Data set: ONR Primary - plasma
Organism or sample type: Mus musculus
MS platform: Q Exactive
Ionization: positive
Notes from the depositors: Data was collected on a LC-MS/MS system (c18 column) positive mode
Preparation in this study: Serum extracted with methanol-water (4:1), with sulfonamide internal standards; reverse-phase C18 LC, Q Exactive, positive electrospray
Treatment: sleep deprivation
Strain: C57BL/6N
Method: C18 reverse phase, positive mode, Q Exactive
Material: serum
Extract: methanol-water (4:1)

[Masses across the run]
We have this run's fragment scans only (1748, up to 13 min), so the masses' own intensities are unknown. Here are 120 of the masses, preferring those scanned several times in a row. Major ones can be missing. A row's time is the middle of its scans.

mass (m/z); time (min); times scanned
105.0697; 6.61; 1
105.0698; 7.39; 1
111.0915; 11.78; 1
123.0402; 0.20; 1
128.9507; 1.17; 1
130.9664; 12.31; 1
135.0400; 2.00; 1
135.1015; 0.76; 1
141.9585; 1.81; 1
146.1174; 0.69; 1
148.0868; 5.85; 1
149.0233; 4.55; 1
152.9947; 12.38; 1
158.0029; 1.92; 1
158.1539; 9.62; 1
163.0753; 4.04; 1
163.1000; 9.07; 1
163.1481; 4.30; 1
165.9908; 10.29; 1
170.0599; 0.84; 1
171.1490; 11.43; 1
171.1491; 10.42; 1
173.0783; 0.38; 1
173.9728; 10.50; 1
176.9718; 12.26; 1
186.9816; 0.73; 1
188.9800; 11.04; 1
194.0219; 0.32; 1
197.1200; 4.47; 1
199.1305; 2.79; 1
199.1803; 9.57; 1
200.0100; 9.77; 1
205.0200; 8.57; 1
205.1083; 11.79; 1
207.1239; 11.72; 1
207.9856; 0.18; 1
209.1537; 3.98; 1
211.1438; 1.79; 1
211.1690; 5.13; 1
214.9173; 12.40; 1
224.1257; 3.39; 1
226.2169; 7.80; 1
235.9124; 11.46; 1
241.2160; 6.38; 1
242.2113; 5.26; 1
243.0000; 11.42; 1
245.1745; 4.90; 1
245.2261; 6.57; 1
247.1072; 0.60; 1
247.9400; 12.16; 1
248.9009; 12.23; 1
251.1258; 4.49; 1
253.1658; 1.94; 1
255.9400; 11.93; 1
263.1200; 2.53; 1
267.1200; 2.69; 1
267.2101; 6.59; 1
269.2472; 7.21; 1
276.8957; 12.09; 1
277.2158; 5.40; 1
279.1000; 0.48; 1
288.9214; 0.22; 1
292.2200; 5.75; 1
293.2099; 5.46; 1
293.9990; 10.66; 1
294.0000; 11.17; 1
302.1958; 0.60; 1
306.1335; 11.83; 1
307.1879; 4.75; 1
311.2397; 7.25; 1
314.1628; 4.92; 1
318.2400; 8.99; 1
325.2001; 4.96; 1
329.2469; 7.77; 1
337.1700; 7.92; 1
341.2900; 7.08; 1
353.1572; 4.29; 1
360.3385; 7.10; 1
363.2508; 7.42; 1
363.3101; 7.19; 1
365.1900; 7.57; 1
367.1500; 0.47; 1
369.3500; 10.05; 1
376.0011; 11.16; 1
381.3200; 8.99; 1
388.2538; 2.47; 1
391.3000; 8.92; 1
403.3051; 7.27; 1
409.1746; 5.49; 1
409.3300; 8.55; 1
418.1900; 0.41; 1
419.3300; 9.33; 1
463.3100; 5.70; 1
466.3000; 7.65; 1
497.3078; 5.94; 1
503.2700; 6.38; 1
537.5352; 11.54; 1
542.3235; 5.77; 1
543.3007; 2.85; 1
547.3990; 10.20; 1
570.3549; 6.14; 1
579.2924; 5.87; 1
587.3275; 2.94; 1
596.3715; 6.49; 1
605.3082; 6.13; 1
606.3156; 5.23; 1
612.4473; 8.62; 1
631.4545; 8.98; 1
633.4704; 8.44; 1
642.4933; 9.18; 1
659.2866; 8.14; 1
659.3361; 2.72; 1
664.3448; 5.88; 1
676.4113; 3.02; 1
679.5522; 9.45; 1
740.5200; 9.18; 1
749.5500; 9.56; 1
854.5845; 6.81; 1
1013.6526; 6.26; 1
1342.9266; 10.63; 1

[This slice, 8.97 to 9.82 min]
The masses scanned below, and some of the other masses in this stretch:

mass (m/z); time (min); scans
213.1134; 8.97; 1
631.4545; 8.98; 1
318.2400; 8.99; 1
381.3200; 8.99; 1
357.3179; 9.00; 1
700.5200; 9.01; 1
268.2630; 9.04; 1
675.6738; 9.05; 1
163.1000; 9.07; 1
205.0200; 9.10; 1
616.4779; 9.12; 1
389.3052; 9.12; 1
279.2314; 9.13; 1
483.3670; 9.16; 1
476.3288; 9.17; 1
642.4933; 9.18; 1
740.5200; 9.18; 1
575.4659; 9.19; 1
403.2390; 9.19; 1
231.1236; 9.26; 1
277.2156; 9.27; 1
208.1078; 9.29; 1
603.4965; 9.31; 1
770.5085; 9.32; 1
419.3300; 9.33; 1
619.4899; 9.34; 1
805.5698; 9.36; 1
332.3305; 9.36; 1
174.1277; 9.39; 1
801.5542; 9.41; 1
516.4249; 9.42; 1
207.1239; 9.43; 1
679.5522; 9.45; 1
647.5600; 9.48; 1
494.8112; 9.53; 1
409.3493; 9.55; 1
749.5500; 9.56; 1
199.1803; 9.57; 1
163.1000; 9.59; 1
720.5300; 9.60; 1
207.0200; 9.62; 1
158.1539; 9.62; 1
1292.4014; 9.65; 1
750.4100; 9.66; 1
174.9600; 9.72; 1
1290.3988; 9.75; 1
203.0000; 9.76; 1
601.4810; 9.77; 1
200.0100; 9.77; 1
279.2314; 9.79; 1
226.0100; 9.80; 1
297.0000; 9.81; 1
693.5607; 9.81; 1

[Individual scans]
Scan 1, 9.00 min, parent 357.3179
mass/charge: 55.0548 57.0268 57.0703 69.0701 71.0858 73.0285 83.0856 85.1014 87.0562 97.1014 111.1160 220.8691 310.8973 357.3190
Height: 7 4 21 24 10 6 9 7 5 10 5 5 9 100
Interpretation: Fragments with one fitting formula: 97.1014 C7H13+, 85.1014 C6H13+, 83.0856 C6H11+, 73.0285 C3H5O2+, 71.0858 C5H11+, 69.0701 C5H9+, 57.0703 C4H9+, 55.0548 C4H7+. Formula candidates: C22H45OS+ 0.12.

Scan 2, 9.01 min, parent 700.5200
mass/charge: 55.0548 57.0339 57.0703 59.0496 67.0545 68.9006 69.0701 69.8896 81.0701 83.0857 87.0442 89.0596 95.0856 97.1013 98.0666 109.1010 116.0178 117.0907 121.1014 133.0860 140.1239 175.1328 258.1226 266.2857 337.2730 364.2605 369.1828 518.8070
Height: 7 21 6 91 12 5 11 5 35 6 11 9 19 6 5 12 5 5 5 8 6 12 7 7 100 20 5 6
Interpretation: Fragments with one fitting formula: 133.0860 C6H13O3+, 121.1014 C9H13+, 109.1010 C8H13+, 97.1013 C7H13+, 95.0856 C7H11+, 89.0596 C4H9O2+, 87.0442 C4H7O2+, 83.0857 C6H11+, 81.0701 C6H9+, 69.0701 C5H9+, 67.0545 C5H7+, 59.0496 C3H7O+, 57.0703 C4H9+, 57.0339 C3H5O+, 55.0548 C4H7+. Formula candidates: C35H74NO12+ 0.30.

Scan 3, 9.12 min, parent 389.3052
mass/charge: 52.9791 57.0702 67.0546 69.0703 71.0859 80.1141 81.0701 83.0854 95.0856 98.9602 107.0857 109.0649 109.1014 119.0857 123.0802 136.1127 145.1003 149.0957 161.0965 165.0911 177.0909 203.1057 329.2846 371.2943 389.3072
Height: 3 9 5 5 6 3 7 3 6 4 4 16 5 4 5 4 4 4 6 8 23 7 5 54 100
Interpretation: Composition C25H41O3+; not identified further. (p = 0.98).
Fragment ions:
  57.0702 C4H9+
  67.0546 C5H7+
  69.0703 C5H9+
  71.0859 C5H11+
  81.0701 C6H9+
  83.0854 C6H11+
  95.0856 C7H11+
  107.0857 C8H11+
  109.0649 C7H9O+
  109.1014 C8H13+
  119.0857 C9H11+
  123.0802 C8H11O+
  145.1003 C11H13+
  149.0957 C10H13O+
  161.0965 C11H13O+
  165.0911 C10H13O2+
  177.0909 C11H13O2+
  203.1057 C13H15O2+ loss of C12H26O
  329.2846 C23H37O+ loss of C2H4O2
  371.2943 C25H39O2+ loss of H2O
  389.3072 C25H41O3+ precursor

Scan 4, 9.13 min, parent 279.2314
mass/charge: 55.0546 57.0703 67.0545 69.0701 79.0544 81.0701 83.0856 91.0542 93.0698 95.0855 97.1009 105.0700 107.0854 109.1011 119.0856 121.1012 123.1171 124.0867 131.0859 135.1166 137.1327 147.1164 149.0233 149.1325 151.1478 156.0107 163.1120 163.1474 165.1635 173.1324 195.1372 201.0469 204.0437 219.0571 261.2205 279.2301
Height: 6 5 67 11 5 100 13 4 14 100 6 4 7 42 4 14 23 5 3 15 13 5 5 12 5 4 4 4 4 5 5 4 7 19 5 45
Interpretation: Composition C18H31O2+; not identified further. (p = 1.00). Likely class: Fatty Acyls.
Fragment ions:
  55.0546 C4H7+
  57.0703 C4H9+
  67.0545 C5H7+
  69.0701 C5H9+
  79.0544 C6H7+
  81.0701 C6H9+ loss of C12H22O2
  83.0856 C6H11+ loss of C12H20O2
  91.0542 C7H7+ loss of C11H24O2
  93.0698 C7H9+ loss of C11H22O2
  95.0855 C7H11+ loss of C11H20O2
  97.1009 C7H13+ loss of C11H18O2
  107.0854 C8H11+ loss of C10H20O2
  109.1011 C8H13+ loss of C10H18O2
  121.1012 C9H13+ loss of C9H18O2
  123.1171 C9H15+ loss of C9H16O2
  135.1166 C10H15+ loss of C8H16O2
  137.1327 C10H17+ loss of C8H14O2
  147.1164 C11H15+ loss of C7H16O2
  149.1325 C11H17+ loss of C7H14O2
  151.1478 C11H19+ loss of C7H12O2
  195.1372 C12H19O2+ loss of C6H12
  261.2205 C18H29O+ loss of H2O
  279.2301 C18H31O2+ precursor

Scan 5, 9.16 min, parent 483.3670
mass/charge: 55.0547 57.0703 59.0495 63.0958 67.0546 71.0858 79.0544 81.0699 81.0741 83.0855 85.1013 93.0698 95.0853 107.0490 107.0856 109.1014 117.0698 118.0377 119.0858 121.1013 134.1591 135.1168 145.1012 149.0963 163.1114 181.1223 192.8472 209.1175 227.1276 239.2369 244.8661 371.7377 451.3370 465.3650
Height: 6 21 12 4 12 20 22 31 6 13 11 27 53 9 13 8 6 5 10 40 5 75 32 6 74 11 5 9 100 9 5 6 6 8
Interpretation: Likely formula C28H50O6 ([M+H]+, ion C28H51O6+). (p = 0.94).
Fragment ions:
  55.0547 C4H7+
  57.0703 C4H9+
  59.0495 C3H7O+
  67.0546 C5H7+
  71.0858 C5H11+
  79.0544 C6H7+
  81.0699 C6H9+
  83.0855 C6H11+
  85.1013 C6H13+
  93.0698 C7H9+
  95.0853 C7H11+
  107.0490 C7H7O+
  107.0856 C8H11+
  109.1014 C8H13+
  117.0698 C9H9+
  119.0858 C9H11+
  121.1013 C9H13+
  135.1168 C10H15+
  145.1012 C11H13+
  149.0963 C10H13O+
  163.1114 C11H15O+
  181.1223 C11H17O2+
  209.1175 C12H17O3+
  227.1276 C12H19O4+
  239.2369 C16H31O+

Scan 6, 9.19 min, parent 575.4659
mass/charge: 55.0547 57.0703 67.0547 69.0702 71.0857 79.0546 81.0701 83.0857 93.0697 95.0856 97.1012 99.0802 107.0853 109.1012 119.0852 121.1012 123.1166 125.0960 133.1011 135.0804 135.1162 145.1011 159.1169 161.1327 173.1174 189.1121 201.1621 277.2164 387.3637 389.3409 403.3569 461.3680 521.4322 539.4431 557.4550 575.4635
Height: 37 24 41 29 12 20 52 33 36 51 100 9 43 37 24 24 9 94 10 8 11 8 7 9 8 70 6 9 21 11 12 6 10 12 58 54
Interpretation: Tentative composition C36H63O5+. (p = 0.90).
Fragment ions:
  55.0547 C4H7+
  57.0703 C4H9+
  67.0547 C5H7+
  69.0702 C5H9+
  71.0857 C5H11+
  79.0546 C6H7+
  81.0701 C6H9+
  83.0857 C6H11+
  93.0697 C7H9+
  95.0856 C7H11+
  97.1012 C7H13+
  99.0802 C6H11O+
  107.0853 C8H11+
  109.1012 C8H13+
  119.0852 C9H11+
  121.1012 C9H13+
  123.1166 C9H15+
  125.0960 C8H13O+
  133.1011 C10H13+
  135.0804 C9H11O+
  135.1162 C10H15+
  145.1011 C11H13+
  159.1169 C12H15+
  161.1327 C12H17+
  173.1174 C9H17O3+
  189.1121 C9H17O4+
  277.2164 C18H29O2+
  389.3409 C26H45O2+ loss of C10H18O3
  403.3569 C27H47O2+ loss of C9H16O3
  557.4550 C36H61O4+ loss of H2O
  575.4635 C36H63O5+ precursor

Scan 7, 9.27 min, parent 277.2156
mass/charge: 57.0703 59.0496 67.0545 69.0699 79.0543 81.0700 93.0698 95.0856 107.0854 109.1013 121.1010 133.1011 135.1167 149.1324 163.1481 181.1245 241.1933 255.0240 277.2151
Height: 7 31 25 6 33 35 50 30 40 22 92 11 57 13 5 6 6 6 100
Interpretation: Composition C18H29O2+; not identified further. (p = 1.00). Likely class: Fatty Acyls.
Fragment ions:
  57.0703 C4H9+
  59.0496 C3H7O+
  67.0545 C5H7+
  69.0699 C5H9+
  79.0543 C6H7+ loss of C12H22O2
  81.0700 C6H9+ loss of C12H20O2
  93.0698 C7H9+ loss of C11H20O2
  95.0856 C7H11+ loss of C11H18O2
  107.0854 C8H11+ loss of C10H18O2
  109.1013 C8H13+ loss of C10H16O2
  121.1010 C9H13+ loss of C9H16O2
  133.1011 C10H13+ loss of C8H16O2
  135.1167 C10H15+ loss of C8H14O2
  149.1324 C11H17+ loss of C7H12O2
  163.1481 C12H19+ loss of C6H10O2
  277.2151 C18H29O2+ precursor

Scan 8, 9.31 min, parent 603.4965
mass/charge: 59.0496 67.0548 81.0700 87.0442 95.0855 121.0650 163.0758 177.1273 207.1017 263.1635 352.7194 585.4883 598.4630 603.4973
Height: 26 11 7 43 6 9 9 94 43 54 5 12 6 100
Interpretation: C38H67O5+ fits the precursor's mass; [M+H]+ of C38H66O5. Structure not assigned.
Fragment ions:
  59.0496 C3H7O+
  67.0548 C5H7+
  81.0700 C6H9+
  87.0442 C4H7O2+
  95.0855 C7H11+
  121.0650 C8H9O+
  163.0758 C10H11O2+
  177.1273 C12H17O+
  207.1017 C12H15O3+
  263.1635 C16H23O3+
  585.4883 C38H65O4+ loss of H2O
  603.4973 C38H67O5+ precursor

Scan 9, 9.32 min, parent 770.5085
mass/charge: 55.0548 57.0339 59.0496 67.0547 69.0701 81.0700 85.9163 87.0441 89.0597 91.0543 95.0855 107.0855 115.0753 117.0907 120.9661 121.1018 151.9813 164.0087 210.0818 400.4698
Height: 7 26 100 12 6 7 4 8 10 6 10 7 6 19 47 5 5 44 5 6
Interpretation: Fragments with one fitting formula: 121.1018 C9H13+, 117.0907 C6H13O2+, 115.0753 C6H11O2+, 107.0855 C8H11+, 95.0855 C7H11+, 91.0543 C7H7+, 89.0597 C4H9O2+, 87.0441 C4H7O2+, 81.0700 C6H9+, 69.0701 C5H9+, 67.0547 C5H7+, 59.0496 C3H7O+, 57.0339 C3H5O+, 55.0548 C4H7+.

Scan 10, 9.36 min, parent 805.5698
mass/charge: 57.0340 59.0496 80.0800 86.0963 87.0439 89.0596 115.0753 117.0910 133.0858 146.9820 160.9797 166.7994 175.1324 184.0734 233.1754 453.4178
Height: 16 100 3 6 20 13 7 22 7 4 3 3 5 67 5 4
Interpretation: Fragments with one fitting formula: 133.0858 C6H13O3+, 117.0910 C6H13O2+, 115.0753 C6H11O2+, 89.0596 C4H9O2+, 87.0439 C4H7O2+, 86.0963 C5H12N+, 59.0496 C3H7O+, 57.0340 C3H5O+.

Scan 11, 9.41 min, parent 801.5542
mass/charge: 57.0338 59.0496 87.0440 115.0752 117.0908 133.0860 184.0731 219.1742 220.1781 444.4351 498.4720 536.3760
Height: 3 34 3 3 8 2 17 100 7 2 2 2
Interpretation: Fragments with one fitting formula: 117.0908 C6H13O2+, 59.0496 C3H7O+.

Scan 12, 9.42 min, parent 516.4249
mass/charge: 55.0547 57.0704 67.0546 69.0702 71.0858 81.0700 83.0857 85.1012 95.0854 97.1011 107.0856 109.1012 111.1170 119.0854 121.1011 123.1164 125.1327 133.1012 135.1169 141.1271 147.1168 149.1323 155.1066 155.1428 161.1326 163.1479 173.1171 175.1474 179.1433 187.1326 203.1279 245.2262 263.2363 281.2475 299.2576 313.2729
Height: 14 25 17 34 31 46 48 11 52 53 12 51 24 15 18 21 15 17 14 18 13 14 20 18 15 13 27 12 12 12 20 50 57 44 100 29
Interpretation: Likely formula C29H54O6 ([M+NH4]+, ion C29H58NO6+). (p = 0.96).
Fragment ions:
  55.0547 C4H7+
  57.0704 C4H9+
  67.0546 C5H7+
  69.0702 C5H9+
  71.0858 C5H11+
  81.0700 C6H9+
  83.0857 C6H11+
  85.1012 C6H13+
  95.0854 C7H11+
  97.1011 C7H13+
  107.0856 C8H11+
  109.1012 C8H13+
  111.1170 C8H15+
  119.0854 C9H11+
  121.1011 C9H13+
  123.1164 C9H15+
  125.1327 C9H17+
  133.1012 C10H13+
  135.1169 C10H15+
  141.1271 C9H17O+
  147.1168 C11H15+
  149.1323 C11H17+
  155.1066 C9H15O2+
  155.1428 C10H19O+
  161.1326 C12H17+
  163.1479 C12H19+
  173.1171 C9H17O3+
  175.1474 C13H19+
  179.1433 C12H19O+
  187.1326 C10H19O3+
  203.1279 C10H19O4+
  245.2262 C18H29+
  263.2363 C18H31O+
  281.2475 C18H33O2+
  299.2576 C18H35O3+
  313.2729 C19H37O3+

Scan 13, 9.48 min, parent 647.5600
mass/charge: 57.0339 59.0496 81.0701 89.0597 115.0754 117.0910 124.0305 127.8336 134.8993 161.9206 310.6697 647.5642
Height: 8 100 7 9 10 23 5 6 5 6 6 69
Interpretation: Formula only (level 4): C41H74O5, [M+H]+.
Fragment ions:
  57.0339 C3H5O+
  59.0496 C3H7O+
  81.0701 C6H9+
  115.0754 C6H11O2+
  117.0910 C6H13O2+
  647.5642 C41H75O5+ precursor

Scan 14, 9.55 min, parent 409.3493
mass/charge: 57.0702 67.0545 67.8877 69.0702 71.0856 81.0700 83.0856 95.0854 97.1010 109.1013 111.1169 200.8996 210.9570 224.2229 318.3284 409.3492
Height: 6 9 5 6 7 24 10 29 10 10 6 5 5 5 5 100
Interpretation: Fragments with one fitting formula: 111.1169 C8H15+, 109.1013 C8H13+, 97.1010 C7H13+, 95.0854 C7H11+, 83.0856 C6H11+, 81.0700 C6H9+, 71.0856 C5H11+, 69.0702 C5H9+, 67.0545 C5H7+, 57.0702 C4H9+. Formula candidates: C26H49OS+ 0.22.

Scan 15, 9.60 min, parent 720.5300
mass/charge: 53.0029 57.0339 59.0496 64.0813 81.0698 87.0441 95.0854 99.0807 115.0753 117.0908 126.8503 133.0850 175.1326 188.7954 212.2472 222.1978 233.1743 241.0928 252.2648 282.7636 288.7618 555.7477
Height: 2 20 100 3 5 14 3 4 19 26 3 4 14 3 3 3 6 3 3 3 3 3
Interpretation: Fragments with one fitting formula: 117.0908 C6H13O2+, 115.0753 C6H11O2+, 87.0441 C4H7O2+, 59.0496 C3H7O+, 57.0339 C3H5O+. Formula candidates: C44H70N3O5+ 0.16.

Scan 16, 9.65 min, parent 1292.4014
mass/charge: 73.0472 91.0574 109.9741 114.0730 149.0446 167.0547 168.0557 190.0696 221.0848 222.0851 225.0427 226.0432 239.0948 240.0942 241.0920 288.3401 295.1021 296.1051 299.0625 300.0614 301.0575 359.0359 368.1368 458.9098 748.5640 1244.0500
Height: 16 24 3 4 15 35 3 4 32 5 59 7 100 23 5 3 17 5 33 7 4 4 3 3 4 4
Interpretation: Likely siloxane background ion. (p = 0.95)

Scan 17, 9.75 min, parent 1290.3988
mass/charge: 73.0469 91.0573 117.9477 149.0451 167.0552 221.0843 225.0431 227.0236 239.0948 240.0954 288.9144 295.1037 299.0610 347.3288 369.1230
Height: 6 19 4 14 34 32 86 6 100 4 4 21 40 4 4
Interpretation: Likely siloxane background ion. (p = 0.95)

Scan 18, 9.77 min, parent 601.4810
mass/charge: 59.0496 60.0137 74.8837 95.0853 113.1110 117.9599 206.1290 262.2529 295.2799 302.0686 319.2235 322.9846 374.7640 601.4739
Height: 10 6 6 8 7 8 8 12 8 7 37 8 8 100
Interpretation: Fragments with one fitting formula: 95.0853 C7H11+, 59.0496 C3H7O+.

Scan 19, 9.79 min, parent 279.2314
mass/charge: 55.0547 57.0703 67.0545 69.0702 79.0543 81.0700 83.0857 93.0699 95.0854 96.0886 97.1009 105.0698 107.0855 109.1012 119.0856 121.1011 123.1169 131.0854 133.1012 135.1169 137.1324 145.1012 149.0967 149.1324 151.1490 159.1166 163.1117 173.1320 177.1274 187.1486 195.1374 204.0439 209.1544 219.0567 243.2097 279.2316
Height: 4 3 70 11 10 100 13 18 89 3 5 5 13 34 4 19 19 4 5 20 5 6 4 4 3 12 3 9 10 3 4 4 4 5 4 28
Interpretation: Composition C18H31O2+; not identified further. (p = 1.00). Likely class: Fatty Acyls.
Fragment ions:
  67.0545 C5H7+
  69.0702 C5H9+
  79.0543 C6H7+
  81.0700 C6H9+ loss of C12H22O2
  83.0857 C6H11+ loss of C12H20O2
  93.0699 C7H9+ loss of C11H22O2
  95.0854 C7H11+ loss of C11H20O2
  97.1009 C7H13+ loss of C11H18O2
  105.0698 C8H9+ loss of C10H22O2
  107.0855 C8H11+ loss of C10H20O2
  109.1012 C8H13+ loss of C10H18O2
  121.1011 C9H13+ loss of C9H18O2
  123.1169 C9H15+ loss of C9H16O2
  131.0854 C10H11+
  133.1012 C10H13+ loss of C8H18O2
  135.1169 C10H15+ loss of C8H16O2
  137.1324 C10H17+ loss of C8H14O2
  145.1012 C11H13+
  149.1324 C11H17+ loss of C7H14O2
  177.1274 C12H17O+ loss of C6H14O
  195.1374 C12H19O2+ loss of C6H12
  243.2097 C18H27+ loss of 2 H2O
  279.2316 C18H31O2+ precursor

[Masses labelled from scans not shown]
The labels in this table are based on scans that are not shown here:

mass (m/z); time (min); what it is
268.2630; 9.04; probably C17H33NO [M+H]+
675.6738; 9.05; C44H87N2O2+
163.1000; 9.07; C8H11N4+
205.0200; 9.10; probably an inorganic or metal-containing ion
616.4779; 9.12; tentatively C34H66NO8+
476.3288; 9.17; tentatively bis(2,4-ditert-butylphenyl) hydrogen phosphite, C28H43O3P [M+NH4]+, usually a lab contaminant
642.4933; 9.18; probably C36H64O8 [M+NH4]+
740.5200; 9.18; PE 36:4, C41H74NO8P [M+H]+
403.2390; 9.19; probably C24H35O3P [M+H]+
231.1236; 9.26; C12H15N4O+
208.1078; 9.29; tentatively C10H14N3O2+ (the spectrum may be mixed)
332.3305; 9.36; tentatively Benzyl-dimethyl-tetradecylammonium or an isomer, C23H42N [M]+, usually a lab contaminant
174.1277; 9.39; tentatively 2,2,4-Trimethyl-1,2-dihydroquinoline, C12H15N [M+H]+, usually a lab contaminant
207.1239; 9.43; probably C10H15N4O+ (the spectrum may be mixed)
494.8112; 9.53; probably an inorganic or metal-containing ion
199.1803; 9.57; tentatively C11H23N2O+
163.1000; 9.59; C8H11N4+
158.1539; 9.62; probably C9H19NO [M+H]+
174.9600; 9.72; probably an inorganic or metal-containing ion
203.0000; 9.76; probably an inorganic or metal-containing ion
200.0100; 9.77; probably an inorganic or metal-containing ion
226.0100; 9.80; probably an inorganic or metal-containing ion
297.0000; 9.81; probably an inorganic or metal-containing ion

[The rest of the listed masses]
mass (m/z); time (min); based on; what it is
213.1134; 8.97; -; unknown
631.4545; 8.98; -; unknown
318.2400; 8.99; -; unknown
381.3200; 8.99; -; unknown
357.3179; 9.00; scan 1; unknown
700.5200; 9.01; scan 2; unknown
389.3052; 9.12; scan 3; C25H41O3+
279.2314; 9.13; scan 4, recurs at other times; C18H31O2+ (perhaps background, or a peak's tail)
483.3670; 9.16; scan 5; probably C28H50O6 [M+H]+
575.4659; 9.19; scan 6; tentatively C36H63O5+
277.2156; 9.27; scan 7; C18H29O2+
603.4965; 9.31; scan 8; probably C38H66O5 [M+H]+
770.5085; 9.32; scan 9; unknown
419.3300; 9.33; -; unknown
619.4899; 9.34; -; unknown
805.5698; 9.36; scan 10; unknown
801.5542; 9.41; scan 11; unknown
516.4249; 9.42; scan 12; probably C29H54O6 [M+NH4]+
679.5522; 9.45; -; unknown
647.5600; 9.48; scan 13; probably C41H74O5 [M+H]+
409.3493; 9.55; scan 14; unknown
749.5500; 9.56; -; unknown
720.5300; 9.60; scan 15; unknown
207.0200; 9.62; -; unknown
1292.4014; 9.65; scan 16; probably a siloxane background ion
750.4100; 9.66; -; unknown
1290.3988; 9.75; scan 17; probably a siloxane background ion
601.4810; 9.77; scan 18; unknown
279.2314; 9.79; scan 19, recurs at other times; C18H31O2+ (perhaps background, or a peak's tail)
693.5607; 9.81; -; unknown